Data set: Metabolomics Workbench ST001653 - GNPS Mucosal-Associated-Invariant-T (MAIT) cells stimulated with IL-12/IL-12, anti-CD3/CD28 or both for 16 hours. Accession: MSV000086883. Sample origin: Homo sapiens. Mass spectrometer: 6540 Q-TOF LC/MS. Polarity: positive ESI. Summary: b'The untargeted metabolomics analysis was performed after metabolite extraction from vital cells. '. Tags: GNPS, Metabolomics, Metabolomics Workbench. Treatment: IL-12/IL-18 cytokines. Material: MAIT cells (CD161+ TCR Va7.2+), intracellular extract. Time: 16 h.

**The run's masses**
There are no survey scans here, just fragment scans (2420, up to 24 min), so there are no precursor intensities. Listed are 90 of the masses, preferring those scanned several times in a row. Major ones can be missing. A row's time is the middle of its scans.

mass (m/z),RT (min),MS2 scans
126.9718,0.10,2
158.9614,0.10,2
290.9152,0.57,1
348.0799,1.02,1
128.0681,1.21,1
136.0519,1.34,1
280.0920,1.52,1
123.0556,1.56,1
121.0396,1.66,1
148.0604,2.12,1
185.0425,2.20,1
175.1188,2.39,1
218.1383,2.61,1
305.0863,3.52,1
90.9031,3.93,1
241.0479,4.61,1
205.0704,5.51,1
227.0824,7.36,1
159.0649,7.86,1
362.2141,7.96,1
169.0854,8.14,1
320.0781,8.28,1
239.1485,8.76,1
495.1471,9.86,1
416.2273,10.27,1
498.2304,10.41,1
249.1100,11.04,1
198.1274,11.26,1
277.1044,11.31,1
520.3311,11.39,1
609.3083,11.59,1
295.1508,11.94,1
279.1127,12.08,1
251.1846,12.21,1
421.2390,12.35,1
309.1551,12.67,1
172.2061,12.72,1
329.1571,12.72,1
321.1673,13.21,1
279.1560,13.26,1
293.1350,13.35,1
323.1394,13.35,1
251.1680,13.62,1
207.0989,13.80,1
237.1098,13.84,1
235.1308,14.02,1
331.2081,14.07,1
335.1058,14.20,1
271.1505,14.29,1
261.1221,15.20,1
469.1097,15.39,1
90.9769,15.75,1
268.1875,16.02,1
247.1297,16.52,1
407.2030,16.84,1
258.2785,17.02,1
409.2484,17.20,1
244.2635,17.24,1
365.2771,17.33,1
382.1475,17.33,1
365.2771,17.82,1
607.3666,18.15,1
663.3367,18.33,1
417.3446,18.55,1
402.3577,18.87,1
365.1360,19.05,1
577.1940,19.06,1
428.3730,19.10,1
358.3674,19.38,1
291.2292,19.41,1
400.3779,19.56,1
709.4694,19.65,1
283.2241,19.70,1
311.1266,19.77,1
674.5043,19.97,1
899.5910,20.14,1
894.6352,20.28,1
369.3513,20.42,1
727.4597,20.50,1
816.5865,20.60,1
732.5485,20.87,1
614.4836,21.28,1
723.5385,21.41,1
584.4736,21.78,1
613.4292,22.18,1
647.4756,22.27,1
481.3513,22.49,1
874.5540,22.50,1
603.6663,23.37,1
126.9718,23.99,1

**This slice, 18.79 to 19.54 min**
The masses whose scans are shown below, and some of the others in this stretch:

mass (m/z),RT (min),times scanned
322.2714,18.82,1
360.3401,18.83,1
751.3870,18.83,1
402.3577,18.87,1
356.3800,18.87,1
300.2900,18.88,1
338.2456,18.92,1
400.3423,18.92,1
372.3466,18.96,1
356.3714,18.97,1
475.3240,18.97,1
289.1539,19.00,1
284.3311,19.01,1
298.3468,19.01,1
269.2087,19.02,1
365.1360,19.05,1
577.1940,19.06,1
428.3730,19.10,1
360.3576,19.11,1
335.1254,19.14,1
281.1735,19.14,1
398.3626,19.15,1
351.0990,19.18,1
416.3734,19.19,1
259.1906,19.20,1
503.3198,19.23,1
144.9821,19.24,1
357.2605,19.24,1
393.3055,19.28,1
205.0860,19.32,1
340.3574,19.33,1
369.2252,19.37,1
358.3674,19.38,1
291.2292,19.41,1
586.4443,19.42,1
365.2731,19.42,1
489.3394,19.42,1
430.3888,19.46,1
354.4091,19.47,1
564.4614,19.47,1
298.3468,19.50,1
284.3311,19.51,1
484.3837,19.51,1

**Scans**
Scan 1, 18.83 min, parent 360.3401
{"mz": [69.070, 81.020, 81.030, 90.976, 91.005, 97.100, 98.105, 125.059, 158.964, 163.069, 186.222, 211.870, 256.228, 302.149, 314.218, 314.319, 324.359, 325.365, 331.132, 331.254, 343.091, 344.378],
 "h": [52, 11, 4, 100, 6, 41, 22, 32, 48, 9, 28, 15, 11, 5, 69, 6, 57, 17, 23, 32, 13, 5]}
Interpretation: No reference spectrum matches. No confident formula.

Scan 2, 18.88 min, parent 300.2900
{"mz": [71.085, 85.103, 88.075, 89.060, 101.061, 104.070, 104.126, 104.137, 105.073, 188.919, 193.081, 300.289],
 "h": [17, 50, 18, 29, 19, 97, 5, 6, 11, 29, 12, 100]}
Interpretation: Ion formula C18H38NO2+; adduct and structure open.
Peaks: 300.289: precursor | 104.070: C4H10NO2+ | 88.075: C4H10NO+ | 71.085: C5H11+

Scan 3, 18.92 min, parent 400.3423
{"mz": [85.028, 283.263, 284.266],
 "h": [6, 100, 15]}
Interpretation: Ion formula C23H46NO4+; adduct and structure open.
Peaks: 283.263: C18H35O2+ | 85.028: C4H5O2+

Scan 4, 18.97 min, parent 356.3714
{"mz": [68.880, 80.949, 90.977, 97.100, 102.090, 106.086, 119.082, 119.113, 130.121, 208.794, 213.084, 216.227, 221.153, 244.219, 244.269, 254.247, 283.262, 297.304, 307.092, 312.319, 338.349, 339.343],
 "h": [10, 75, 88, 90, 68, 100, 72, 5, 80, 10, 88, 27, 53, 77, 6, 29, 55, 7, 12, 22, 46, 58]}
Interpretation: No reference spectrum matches. No confident formula.

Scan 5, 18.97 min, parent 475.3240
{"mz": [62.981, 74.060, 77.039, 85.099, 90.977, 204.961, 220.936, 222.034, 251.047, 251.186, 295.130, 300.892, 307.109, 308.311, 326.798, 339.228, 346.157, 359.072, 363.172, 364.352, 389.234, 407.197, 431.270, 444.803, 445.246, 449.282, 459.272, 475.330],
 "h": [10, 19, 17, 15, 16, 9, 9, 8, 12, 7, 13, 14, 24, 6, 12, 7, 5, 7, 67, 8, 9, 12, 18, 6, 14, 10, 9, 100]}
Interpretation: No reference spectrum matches. No confident formula.

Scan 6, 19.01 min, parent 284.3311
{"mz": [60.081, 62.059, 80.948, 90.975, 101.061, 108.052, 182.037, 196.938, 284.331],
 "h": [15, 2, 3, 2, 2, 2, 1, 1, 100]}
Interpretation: Ion formula C19H42N+; adduct and structure open. Class: Organonitrogen compounds.
Peaks: 284.331: precursor | 60.081: C3H10N+

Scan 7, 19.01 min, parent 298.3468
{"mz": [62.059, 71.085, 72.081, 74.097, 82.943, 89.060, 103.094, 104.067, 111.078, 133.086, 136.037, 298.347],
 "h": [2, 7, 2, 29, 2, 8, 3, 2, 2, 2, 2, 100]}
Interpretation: Ion formula C20H44N+; adduct and structure open. Class: Organonitrogen compounds.
Peaks: 298.347: precursor | 74.097: C4H12N+ | 72.081: C4H10N+ | 71.085: C5H11+

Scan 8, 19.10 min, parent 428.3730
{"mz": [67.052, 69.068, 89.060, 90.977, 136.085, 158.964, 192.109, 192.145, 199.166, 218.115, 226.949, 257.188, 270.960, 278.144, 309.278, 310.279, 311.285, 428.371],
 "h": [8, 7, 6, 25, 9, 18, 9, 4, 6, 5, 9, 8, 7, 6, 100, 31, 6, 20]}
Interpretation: Ion formula C25H50NO4+; adduct and structure open.
Peaks: 428.371: precursor | 309.278: C20H37O2+

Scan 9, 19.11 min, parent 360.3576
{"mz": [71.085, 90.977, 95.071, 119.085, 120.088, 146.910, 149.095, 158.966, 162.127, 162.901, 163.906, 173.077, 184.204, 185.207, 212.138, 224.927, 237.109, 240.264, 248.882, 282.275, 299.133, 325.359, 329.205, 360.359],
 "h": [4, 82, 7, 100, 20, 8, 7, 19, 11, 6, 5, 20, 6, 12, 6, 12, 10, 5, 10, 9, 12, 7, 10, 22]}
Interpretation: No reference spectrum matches. No confident formula.

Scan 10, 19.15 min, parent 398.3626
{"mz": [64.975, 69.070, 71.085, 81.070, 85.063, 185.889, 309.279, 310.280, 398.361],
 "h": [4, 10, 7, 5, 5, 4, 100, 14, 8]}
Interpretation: Ion formula C24H48NO3+; adduct and structure open. Class: Fatty Acyls.
Possible structures for C24H48NO3 [M]+ (probability): CCCCCCCCC=CCCCCCCCC(=O)OCC[N+](C)(C)CCO (0.46) | something else (0.54)
Peaks: 398.361: precursor | 309.279: C20H37O2+ loss of C4H11NO | 81.070: C6H9+ | 71.085: C5H11+ | 69.070: C5H9+

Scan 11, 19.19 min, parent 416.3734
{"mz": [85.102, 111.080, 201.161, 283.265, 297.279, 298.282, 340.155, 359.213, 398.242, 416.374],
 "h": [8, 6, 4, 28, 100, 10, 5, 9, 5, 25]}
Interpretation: Ion formula probably C24H50NO4+. This scan alone may not settle the call.
Peaks: 416.374: precursor | 297.279: C19H37O2+ | 111.080: C7H11O+

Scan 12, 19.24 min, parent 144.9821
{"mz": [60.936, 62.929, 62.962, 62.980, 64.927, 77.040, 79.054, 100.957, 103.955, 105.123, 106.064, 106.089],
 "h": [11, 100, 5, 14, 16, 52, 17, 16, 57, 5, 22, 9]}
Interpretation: Reads as inorganic or metal-containing ion.

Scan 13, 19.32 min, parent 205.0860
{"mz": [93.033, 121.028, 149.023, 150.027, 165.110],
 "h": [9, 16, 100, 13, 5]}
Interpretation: Likely Monobutyl phthalate, CCCCOC(=O)c1ccccc1C(=O)O (C12H14O4, [M+H-H2O]+). Class: Benzene and substituted derivatives.
Possible structures for C12H14O4 [M+H-H2O]+ (probability): Monobutyl phthalate, CCCCOC(=O)c1ccccc1C(=O)O (0.75) | something else (0.25)
Peaks: 149.023: C8H5O3+ (piece *C(=O)c1ccccc1C(=O)O) | 121.028: C7H5O2+ (piece *c1ccccc1C(=O)O) | 93.033: C6H5O+

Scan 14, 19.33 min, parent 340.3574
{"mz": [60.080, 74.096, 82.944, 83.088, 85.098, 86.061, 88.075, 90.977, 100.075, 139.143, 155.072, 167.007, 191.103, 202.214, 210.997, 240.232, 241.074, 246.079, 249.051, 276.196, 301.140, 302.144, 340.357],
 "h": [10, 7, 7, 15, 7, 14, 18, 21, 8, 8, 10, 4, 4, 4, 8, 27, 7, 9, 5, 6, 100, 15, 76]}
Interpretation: Ion formula probably C22H46NO+. This ion alone may not settle the call.

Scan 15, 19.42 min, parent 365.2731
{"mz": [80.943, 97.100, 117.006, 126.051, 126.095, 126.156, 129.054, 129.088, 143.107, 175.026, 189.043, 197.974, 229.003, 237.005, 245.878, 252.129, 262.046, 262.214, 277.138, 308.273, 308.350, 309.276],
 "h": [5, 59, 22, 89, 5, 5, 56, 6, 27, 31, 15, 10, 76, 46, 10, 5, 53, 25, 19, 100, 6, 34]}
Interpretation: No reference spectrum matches. No confident formula.

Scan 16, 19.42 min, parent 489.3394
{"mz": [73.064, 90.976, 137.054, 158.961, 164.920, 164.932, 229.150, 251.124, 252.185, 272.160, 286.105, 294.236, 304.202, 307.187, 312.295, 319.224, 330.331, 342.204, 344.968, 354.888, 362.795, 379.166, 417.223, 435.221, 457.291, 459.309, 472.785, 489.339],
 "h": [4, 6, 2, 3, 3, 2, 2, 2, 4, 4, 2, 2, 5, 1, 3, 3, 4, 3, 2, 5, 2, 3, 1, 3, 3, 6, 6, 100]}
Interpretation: Ion formula probably C24H50NaO8+. This ion alone may not settle the call.

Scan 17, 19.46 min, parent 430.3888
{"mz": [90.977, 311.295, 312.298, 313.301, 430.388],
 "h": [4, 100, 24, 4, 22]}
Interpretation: Tentatively bis(2-hydroxyethyl)-methyl-(2-octadecanoyloxyethyl)azanium, CCCCCCCCCCCCCCCCCC(=O)OCC[N+](C)(CCO)CCO or a related isomer (C25H52NO4, [M]+).
Peaks: 430.388: precursor | 311.295: C20H39O2+

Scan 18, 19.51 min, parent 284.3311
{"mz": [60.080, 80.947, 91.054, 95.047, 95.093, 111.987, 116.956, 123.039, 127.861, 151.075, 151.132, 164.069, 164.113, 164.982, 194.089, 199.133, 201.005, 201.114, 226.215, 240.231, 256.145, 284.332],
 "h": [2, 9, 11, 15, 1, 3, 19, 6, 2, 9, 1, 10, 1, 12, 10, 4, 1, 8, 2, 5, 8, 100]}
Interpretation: Ion formula probably C19H42N+. The call may need more than this one scan.

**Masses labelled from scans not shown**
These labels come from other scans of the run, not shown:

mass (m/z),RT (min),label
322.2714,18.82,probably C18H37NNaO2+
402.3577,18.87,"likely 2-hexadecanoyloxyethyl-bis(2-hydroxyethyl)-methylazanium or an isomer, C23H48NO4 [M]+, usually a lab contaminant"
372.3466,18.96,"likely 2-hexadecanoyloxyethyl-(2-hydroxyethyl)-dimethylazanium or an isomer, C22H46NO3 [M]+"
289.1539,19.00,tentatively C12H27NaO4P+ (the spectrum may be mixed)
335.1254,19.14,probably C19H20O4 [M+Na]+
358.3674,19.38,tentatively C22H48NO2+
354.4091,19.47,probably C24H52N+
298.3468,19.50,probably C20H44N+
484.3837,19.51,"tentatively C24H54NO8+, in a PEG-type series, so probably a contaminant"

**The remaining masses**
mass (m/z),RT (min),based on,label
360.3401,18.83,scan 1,unknown
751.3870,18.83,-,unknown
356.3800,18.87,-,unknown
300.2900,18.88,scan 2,C18H38NO2+
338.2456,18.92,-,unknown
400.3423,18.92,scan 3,C23H46NO4+
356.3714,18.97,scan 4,unknown
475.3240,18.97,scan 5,unknown
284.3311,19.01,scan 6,C19H42N+
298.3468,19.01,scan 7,C20H44N+
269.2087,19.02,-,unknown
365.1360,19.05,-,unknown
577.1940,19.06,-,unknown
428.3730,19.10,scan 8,C25H50NO4+
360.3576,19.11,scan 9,unknown
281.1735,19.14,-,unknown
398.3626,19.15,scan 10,C24H48NO3+
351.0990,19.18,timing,probably [M+K]+ of the molecule that gives 335.1254 (C19H20O4)
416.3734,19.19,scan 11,tentatively C24H50NO4+
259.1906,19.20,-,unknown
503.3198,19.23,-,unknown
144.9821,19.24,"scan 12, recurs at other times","probably an inorganic or metal-containing ion (perhaps background, or a peak's tail)"
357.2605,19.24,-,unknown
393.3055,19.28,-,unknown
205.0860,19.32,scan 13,"likely Monobutyl phthalate, C12H14O4 [M+H-H2O]+, usually a lab contaminant"
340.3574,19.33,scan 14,tentatively C22H46NO+
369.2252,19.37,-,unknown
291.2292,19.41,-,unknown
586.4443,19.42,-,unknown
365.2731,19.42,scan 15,unknown
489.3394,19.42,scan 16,tentatively C24H50NaO8+
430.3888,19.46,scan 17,"tentatively bis(2-hydroxyethyl)-methyl-(2-octadecanoyloxyethyl)azanium or an isomer, C25H52NO4 [M]+, usually a lab contaminant"
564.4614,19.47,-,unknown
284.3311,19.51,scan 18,tentatively C19H42N+

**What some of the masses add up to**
- At 19.14 min, 2 masses probably come from one molecule, C19H20O4: 335.1254 [M+Na]+ and 351.0990 [M+K]+.